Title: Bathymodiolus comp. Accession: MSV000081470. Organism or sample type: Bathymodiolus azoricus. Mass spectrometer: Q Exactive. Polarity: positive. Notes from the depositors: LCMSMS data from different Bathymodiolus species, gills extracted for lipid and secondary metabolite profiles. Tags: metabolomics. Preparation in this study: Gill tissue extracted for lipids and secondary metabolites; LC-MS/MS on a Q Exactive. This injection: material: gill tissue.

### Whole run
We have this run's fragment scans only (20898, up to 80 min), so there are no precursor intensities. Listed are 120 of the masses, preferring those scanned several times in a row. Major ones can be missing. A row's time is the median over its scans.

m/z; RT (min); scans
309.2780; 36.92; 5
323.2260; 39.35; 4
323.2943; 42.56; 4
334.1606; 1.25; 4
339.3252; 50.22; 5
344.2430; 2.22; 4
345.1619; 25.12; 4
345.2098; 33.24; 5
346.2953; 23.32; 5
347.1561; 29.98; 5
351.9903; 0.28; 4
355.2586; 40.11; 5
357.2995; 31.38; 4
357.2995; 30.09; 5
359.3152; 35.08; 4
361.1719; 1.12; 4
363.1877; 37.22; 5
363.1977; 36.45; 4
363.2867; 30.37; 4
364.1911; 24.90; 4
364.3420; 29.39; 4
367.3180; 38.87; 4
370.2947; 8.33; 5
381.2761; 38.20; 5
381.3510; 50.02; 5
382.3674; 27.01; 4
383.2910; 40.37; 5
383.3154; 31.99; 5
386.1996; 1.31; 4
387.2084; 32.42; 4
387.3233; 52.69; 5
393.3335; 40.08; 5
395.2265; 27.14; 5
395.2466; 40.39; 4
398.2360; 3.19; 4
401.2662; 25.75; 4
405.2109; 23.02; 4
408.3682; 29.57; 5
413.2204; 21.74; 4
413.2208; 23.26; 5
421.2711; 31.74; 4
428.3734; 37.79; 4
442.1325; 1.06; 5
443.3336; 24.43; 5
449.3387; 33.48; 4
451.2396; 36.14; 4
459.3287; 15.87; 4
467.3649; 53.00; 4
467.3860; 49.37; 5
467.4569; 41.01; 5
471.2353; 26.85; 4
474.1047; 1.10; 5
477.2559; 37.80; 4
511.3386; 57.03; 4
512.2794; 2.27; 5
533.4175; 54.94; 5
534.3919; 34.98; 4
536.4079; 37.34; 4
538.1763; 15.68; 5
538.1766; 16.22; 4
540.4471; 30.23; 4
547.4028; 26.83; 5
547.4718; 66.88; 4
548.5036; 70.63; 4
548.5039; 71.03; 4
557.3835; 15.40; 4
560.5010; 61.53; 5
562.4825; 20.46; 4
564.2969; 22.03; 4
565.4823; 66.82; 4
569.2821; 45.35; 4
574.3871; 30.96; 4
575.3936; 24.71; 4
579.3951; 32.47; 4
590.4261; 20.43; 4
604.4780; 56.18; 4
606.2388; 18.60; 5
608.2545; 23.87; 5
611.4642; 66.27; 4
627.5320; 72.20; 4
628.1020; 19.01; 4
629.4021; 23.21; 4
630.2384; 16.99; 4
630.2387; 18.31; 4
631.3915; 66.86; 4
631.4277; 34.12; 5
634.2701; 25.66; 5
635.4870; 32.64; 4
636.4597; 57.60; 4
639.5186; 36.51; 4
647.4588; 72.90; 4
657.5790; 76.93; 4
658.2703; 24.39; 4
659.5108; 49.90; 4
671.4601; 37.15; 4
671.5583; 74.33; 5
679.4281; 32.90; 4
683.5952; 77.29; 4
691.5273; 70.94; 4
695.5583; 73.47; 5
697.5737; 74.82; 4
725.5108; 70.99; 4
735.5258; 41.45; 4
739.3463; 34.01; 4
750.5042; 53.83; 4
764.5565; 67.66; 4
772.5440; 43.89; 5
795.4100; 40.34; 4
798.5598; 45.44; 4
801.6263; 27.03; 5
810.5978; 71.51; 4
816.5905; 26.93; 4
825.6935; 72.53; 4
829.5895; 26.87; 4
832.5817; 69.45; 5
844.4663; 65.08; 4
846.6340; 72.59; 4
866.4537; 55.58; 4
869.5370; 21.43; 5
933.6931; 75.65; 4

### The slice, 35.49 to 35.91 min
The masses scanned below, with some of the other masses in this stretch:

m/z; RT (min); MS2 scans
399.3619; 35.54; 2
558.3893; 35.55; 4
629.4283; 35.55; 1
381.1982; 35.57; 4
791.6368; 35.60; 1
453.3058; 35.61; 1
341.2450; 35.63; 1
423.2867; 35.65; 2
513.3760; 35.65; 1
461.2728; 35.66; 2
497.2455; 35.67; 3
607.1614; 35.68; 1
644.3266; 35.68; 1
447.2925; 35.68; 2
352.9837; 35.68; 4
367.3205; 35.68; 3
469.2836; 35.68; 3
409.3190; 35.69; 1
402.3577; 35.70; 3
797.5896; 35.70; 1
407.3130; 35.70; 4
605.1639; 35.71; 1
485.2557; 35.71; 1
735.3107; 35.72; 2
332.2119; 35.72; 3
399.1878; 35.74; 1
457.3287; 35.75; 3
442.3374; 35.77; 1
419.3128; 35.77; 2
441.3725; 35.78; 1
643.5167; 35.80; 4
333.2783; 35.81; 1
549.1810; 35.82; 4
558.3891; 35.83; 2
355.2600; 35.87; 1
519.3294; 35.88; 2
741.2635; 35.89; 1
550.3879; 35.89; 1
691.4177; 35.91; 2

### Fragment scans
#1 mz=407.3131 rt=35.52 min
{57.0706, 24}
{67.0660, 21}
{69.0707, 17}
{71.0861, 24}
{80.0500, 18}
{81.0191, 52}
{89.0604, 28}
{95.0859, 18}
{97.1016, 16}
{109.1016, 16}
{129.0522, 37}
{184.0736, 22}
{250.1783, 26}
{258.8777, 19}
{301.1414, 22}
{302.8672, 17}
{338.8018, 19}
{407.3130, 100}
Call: Small ions: 109.1016 C8H13+, 97.1016 C7H13+, 95.0859 C7H11+, 89.0604 C4H9O2+, 80.0500 C5H6N+, 71.0861 C5H11+, 69.0707 C5H9+, 57.0706 C4H9+. Commonly read as 89.0604 (polyethylene glycol unit), though other structures fit. No formula scored well. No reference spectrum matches.

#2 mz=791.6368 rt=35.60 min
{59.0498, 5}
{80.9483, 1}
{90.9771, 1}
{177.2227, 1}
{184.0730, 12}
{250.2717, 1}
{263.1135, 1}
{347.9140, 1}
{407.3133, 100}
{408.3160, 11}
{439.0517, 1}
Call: Likely the lipid MG 20:1 (C23H44O4, [2M+Na]+). This ion alone may not settle the call.
Peak assignments:
- 59.0498 C3H7O+
- 407.3133 C23H44NaO4+

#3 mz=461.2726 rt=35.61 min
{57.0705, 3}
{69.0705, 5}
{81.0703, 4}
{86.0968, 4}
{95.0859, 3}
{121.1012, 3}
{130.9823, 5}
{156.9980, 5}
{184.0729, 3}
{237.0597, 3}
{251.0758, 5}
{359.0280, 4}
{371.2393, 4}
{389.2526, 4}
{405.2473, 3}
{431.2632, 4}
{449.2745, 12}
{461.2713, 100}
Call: Losses from the precursor: CH2O to 431.2632. Small ions: 121.1012 C9H13+, 95.0859 C7H11+, 86.0968 C5H12N+, 81.0703 C6H9+, 69.0705 C5H9+, 57.0705 C4H9+. No formula scored well. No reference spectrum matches.

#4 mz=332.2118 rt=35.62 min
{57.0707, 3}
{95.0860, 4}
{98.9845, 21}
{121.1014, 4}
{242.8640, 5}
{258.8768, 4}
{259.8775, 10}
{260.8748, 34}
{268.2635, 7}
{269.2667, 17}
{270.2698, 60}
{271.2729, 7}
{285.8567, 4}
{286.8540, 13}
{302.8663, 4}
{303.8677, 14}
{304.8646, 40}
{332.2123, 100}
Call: Small ions: 121.1014 C9H13+, 95.0860 C7H11+. No formula scored well. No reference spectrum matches.

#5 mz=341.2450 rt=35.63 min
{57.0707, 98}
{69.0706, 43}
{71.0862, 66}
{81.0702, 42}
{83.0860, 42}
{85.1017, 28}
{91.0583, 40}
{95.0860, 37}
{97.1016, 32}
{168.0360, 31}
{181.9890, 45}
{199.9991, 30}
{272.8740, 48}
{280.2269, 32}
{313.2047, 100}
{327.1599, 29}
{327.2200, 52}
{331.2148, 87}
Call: Ion formula C21H34NaO2+; adduct and structure open. This ion alone may not settle the call.
Peak assignments:
- 57.0707 C4H9+
- 69.0706 C5H9+
- 71.0862 C5H11+
- 81.0702 C6H9+
- 83.0860 C6H11+
- 85.1017 C6H13+
- 95.0860 C7H11+
- 97.1016 C7H13+

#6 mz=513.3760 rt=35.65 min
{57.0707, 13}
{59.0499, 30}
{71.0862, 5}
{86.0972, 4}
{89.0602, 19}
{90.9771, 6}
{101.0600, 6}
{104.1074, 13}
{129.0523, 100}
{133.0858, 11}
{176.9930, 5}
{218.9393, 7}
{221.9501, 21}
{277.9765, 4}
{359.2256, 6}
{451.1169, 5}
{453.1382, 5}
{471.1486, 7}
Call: Small ions: 104.1074 C5H14NO+, 101.0600 C5H9O2+, 89.0602 C4H9O2+, 59.0499 C3H7O+, 57.0707 C4H9+. Commonly read as 89.0602 (polyethylene glycol unit), though other structures fit. No formula scored well. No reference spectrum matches.

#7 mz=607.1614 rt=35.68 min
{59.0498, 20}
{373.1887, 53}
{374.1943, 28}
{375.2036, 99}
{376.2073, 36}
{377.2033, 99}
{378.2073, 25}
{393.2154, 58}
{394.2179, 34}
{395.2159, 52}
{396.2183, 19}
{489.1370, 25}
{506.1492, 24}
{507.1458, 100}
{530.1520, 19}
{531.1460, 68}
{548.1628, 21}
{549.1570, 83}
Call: Small ions: 59.0498 C3H7O+. No formula scored well. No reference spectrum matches.

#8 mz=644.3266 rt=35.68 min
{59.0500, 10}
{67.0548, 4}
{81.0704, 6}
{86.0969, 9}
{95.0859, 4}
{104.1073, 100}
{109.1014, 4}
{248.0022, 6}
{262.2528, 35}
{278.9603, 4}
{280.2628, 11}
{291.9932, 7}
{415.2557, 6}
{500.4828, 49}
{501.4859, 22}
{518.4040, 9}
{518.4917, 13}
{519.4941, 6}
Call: Small ions: 104.1073 C5H14NO+, 86.0969 C5H12N+, 81.0704 C6H9+. Commonly read as 104.1073 (choline), though other structures fit. No formula scored well. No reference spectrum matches.

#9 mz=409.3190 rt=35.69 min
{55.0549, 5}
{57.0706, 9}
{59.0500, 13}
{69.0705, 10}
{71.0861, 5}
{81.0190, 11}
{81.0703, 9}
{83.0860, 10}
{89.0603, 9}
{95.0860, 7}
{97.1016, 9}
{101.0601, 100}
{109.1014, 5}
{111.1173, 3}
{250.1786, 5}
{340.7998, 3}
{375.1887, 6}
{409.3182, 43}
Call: Small ions: 109.1014 C8H13+, 101.0601 C5H9O2+, 97.1016 C7H13+, 95.0860 C7H11+, 89.0603 C4H9O2+, 83.0860 C6H11+, 81.0703 C6H9+, 71.0861 C5H11+, 69.0705 C5H9+, 59.0500 C3H7O+, 57.0706 C4H9+, 55.0549 C4H7+. No formula scored well. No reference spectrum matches.

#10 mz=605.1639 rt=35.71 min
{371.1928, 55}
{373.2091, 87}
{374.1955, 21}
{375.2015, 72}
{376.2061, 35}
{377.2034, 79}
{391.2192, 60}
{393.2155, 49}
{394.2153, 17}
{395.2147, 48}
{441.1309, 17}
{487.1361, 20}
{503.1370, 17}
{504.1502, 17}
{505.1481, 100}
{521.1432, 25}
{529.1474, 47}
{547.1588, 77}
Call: No formula scored well. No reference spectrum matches.

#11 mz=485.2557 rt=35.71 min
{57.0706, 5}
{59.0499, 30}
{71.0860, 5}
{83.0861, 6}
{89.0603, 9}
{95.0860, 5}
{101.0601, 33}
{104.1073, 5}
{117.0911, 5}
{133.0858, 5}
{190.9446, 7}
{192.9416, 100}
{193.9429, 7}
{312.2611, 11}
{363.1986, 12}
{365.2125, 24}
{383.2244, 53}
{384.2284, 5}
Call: Small ions: 104.1073 C5H14NO+, 101.0601 C5H9O2+, 95.0860 C7H11+, 89.0603 C4H9O2+, 83.0861 C6H11+, 71.0860 C5H11+, 59.0499 C3H7O+, 57.0706 C4H9+. No formula scored well. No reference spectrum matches.

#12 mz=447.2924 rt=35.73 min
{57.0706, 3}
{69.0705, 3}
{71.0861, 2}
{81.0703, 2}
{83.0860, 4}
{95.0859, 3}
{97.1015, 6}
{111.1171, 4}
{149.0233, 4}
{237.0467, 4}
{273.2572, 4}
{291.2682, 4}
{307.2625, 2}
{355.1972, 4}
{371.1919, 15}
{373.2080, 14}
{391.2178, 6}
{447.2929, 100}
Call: Tentative composition C21H44NaO8+. This ion alone may not settle the call.

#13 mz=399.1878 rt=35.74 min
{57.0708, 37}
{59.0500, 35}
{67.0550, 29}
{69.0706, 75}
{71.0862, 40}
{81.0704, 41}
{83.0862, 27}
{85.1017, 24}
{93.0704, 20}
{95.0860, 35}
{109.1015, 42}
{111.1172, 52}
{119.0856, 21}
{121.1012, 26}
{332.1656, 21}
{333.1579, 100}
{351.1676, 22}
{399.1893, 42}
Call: Small ions: 121.1012 C9H13+, 119.0856 C9H11+, 111.1172 C8H15+, 109.1015 C8H13+, 95.0860 C7H11+, 93.0704 C7H9+, 85.1017 C6H13+, 83.0862 C6H11+, 81.0704 C6H9+, 71.0862 C5H11+, 69.0706 C5H9+, 67.0550 C5H7+. No formula scored well. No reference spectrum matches.

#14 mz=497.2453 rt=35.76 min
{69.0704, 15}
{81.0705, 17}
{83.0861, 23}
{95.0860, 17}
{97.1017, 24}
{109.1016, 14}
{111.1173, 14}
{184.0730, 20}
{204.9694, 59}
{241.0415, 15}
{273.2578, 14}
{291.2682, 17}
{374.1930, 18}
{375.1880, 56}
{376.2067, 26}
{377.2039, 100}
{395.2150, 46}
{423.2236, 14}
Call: Small ions: 111.1173 C8H15+, 109.1016 C8H13+, 97.1017 C7H13+, 95.0860 C7H11+, 83.0861 C6H11+, 81.0705 C6H9+, 69.0704 C5H9+. No formula scored well. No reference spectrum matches.

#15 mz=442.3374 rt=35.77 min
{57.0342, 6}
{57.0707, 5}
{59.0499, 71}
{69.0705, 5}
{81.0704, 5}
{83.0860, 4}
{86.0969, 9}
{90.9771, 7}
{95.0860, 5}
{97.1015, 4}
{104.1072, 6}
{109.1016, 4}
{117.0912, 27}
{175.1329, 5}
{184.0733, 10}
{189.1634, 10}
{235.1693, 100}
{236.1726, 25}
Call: [M+NH4]+ of C21H44O8; best candidate, uncertain: PPG (7), CC(O)COC(C)COC(C)COC(C)COC(C)COC(C)COC(C)CO.
Peak assignments:
- 57.0342 C3H5O+
- 57.0707 C4H9+
- 59.0499 C3H7O+
- 69.0705 C5H9+
- 81.0704 C6H9+
- 95.0860 C7H11+
- 97.1015 C7H13+
- 109.1016 C8H13+
- 117.0912 C6H13O2+
- 175.1329 C9H19O3+
- 189.1634 C14H21+
- 235.1693 C15H23O2+
Structure candidates for C21H44O8 [M+NH4]+, most likely first:
- PPG (7), CC(O)COC(C)COC(C)COC(C)COC(C)COC(C)COC(C)CO, p=0.60
- not listed, p=0.40

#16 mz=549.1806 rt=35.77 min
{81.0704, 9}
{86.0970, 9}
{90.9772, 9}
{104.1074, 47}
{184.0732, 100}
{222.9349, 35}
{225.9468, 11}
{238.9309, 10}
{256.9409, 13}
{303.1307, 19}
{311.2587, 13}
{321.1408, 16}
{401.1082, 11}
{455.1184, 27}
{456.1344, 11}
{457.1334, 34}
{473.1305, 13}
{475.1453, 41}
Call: Small ions: 104.1074 C5H14NO+, 86.0970 C5H12N+, 81.0704 C6H9+. Commonly read as 104.1074 (choline), though other structures fit. No formula scored well. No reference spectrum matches.

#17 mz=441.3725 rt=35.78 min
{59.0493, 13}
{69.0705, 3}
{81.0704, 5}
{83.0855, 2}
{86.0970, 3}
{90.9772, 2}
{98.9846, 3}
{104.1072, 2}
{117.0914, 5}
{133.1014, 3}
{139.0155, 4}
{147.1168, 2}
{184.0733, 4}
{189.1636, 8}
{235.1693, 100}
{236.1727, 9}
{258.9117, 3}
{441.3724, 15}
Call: C30H49O2+; most likely C30H48O2 as [M+H]+. No structure assigned.
Peak assignments:
- 59.0493 C3H7O+
- 81.0704 C6H9+
- 117.0914 C6H13O2+
- 189.1636 C14H21+
- 235.1693 C15H23O2+
- 441.3724 C30H49O2+ precursor
Structure candidates for C30H48O2 [M+H]+, most likely first:
- 11-oxo-beta-amyrin, CC1(C)CCC2(C)CCC3(C)C(=CC(=O)C4C5(C)CCC(O)C(C)(C)C5CCC43C)C2C1, p=0.11
- 11-oxo-alpha-amyrin, CC1CCC2(C)CCC3(C)C(=CC(=O)C4C5(C)CCC(O)C(C)(C)C5CCC43C)C2C1C, p=0.09
- not listed, p=0.80

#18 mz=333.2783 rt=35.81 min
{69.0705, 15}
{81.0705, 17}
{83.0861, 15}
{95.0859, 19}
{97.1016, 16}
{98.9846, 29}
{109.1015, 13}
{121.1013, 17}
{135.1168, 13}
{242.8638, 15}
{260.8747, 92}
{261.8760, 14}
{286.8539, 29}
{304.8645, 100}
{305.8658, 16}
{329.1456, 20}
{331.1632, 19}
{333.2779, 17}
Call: Small ions: 135.1168 C10H15+, 121.1013 C9H13+, 109.1015 C8H13+, 97.1016 C7H13+, 95.0859 C7H11+, 83.0861 C6H11+, 81.0705 C6H9+, 69.0705 C5H9+. No formula scored well. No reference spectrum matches.

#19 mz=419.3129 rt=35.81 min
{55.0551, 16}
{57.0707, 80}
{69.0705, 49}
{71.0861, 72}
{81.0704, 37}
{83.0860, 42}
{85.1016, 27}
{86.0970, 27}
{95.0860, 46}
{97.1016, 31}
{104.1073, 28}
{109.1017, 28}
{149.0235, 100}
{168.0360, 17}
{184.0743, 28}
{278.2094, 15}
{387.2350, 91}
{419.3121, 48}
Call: Small ions: 109.1017 C8H13+, 104.1073 C5H14NO+, 97.1016 C7H13+, 95.0860 C7H11+, 86.0970 C5H12N+, 85.1016 C6H13+, 83.0860 C6H11+, 81.0704 C6H9+, 71.0861 C5H11+, 69.0705 C5H9+, 55.0551 C4H7+. Commonly read as 104.1073 (choline), though other structures fit. No formula scored well. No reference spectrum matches.

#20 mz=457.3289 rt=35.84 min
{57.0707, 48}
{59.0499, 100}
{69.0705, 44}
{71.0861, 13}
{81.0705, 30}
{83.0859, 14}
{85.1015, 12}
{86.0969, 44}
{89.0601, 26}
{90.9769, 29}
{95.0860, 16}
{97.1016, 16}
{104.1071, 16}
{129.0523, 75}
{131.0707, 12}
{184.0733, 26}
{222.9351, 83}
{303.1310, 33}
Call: Small ions: 131.0707 C6H11O3+, 104.1071 C5H14NO+, 97.1016 C7H13+, 95.0860 C7H11+, 89.0601 C4H9O2+, 86.0969 C5H12N+, 85.1015 C6H13+, 83.0859 C6H11+, 81.0705 C6H9+, 71.0861 C5H11+, 69.0705 C5H9+, 59.0499 C3H7O+, 57.0707 C4H9+. Commonly read as 104.1071 (choline), 89.0601 (polyethylene glycol unit), though other structures fit. No formula scored well. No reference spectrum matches.

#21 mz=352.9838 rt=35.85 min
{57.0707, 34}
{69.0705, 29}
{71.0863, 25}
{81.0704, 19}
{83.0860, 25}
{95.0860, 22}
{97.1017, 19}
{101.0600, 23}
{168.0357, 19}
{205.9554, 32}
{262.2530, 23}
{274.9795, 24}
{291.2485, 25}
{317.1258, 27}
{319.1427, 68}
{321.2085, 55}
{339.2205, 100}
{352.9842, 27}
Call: Small ions: 101.0600 C5H9O2+, 97.1017 C7H13+, 95.0860 C7H11+, 83.0860 C6H11+, 81.0704 C6H9+, 71.0863 C5H11+, 69.0705 C5H9+, 57.0707 C4H9+. No formula scored well. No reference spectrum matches.

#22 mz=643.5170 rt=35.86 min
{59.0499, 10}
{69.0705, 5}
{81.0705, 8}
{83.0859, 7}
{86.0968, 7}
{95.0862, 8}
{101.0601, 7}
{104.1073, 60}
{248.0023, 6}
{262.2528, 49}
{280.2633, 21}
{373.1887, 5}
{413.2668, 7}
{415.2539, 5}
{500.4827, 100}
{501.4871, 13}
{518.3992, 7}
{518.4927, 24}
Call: Tentatively CCCCCCCCCC=CCCC=CC(O)C(COP(=O)(O)CCN)NC(=O)CCCCCCCCCCCCCCC or a related isomer (C36H71N2O5P, [M+H]+). Class: Sphingolipids.
Peak assignments:
- 59.0499 C3H7O+
- 69.0705 C5H9+
- 81.0705 C6H9+
- 83.0859 C6H11+
- 86.0968 C5H12N+
- 95.0862 C7H11+
- 101.0601 C5H9O2+
- 104.1073 C5H14NO+
- 262.2528 C18H32N+
- 280.2633 C18H34NO+
- 500.4827 C34H62NO+
- 518.3992 C28H57NO5P+
- 518.4927 C34H64NO2+
Structure candidates for C36H71N2O5P [M+H]+, most likely first:
- CCCCCCCCCC=CCCC=CC(O)C(COP(=O)(O)CCN)NC(=O)CCCCCCCCCCCCCCC, p=0.36
- not listed, p=0.64

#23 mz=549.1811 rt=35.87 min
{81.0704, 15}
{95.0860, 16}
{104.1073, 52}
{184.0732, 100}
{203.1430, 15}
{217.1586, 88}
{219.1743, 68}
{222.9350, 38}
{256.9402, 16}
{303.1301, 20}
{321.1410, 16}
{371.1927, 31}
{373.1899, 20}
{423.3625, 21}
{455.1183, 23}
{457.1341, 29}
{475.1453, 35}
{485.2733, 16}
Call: Small ions: 104.1073 C5H14NO+, 95.0860 C7H11+, 81.0704 C6H9+. Commonly read as 104.1073 (choline), though other structures fit. No formula scored well. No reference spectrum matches.

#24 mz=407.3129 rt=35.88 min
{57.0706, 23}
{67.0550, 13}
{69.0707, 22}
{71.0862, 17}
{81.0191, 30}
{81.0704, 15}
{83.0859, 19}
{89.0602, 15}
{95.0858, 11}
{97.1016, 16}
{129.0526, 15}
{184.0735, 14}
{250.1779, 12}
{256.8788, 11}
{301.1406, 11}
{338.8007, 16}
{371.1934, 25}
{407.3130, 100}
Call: Small ions: 97.1016 C7H13+, 95.0858 C7H11+, 89.0602 C4H9O2+, 83.0859 C6H11+, 81.0704 C6H9+, 71.0862 C5H11+, 69.0707 C5H9+, 67.0550 C5H7+, 57.0706 C4H9+. Commonly read as 89.0602 (polyethylene glycol unit), though other structures fit. No formula scored well. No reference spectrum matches.

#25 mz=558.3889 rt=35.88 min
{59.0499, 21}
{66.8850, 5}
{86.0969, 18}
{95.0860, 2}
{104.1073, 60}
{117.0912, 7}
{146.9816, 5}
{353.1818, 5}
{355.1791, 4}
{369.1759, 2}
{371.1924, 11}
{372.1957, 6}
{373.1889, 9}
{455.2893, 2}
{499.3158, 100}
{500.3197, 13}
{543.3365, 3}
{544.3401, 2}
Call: C28H58NNaO6P+; most likely C28H58NO6P as [M+Na]+. No structure assigned. Class: Glycerophospholipids.
Peak assignments:
- 59.0499 C3H7O+
- 86.0969 C5H12N+
- 104.1073 C5H14NO+
- 117.0912 C6H13O2+
- 146.9816 C2H5NaO4P+
- 499.3158 C25H49NaO6P+
Structure candidates for C28H58NO6P [M+Na]+, most likely first:
- CCCCCCCCCCCCCCCCCCOCC(CP(=O)([O-])OCC[N+](C)(C)C)OC(C)=O, p=0.18
- 1-octadecyl-2-(1E-ethenyl)-glycero-3-phosphocholine, C=COC(COCCCCCCCCCCCCCCCCCC)COP(=O)([O-])OCC[N+](C)(C)C, p=0.13
- CCCCCCC=CCCCCCCCCCCCOCC(COP(=O)([O-])OCC[N+](C)(C)C)OC, p=0.05
- not listed, p=0.64

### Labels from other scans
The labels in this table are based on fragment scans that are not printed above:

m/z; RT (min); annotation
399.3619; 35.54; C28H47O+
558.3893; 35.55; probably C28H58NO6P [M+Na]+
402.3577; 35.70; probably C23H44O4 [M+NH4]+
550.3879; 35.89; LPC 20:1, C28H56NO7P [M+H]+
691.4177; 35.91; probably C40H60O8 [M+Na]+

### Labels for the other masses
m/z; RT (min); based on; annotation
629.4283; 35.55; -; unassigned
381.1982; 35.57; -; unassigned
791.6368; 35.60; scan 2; likely MG 20:1, C23H44O4 [2M+Na]+
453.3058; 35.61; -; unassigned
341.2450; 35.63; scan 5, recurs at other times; probably C21H34NaO2+ (perhaps background, or a peak's tail)
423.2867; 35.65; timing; probably [M+K]+ of the molecule that gives 791.6368 (likely MG 20:1)
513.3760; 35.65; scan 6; unassigned
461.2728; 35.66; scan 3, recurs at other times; unassigned (perhaps background, or a peak's tail)
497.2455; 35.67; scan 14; unassigned
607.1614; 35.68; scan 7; unassigned
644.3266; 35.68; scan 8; unassigned
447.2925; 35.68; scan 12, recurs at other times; tentatively C21H44NaO8+ (perhaps background, or a peak's tail)
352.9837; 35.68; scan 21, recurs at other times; unassigned (perhaps background, or a peak's tail)
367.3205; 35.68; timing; probably [M+H-H2O]+ of the molecule that gives 791.6368 (likely MG 20:1)
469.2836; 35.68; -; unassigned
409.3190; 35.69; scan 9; unassigned
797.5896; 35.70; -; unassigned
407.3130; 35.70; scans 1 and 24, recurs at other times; unassigned (perhaps background, or a peak's tail)
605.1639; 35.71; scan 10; unassigned
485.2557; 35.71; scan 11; unassigned
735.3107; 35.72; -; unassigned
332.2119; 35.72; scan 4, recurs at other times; unassigned (perhaps background, or a peak's tail)
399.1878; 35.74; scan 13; unassigned
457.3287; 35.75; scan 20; unassigned
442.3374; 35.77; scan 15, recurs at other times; tentatively PPG (7), C21H44O8 [M+NH4]+, usually a lab contaminant (perhaps background, or a peak's tail)
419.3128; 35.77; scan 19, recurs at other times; unassigned (perhaps background, or a peak's tail)
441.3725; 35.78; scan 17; probably C30H48O2 [M+H]+
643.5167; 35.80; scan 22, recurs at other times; tentatively CCCCCCCCCC=CCCC=CC(O)C(COP(=O)(O)CCN)NC(=O)CCCCCCCCCCCCCCC or an isomer, C36H71N2O5P [M+H]+ (perhaps background, or a peak's tail)
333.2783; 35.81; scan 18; unassigned
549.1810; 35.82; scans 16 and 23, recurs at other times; unassigned (perhaps background, or a peak's tail)
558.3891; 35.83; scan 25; probably C28H58NO6P [M+Na]+
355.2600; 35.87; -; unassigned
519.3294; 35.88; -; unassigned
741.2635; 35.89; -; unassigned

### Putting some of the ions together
- At 35.60 min, 3 masses probably come from one molecule, likely MG 20:1 (C23H44O4): 791.6368 [2M+Na]+, 423.2867 [M+K]+ and 367.3205 [M+H-H2O]+.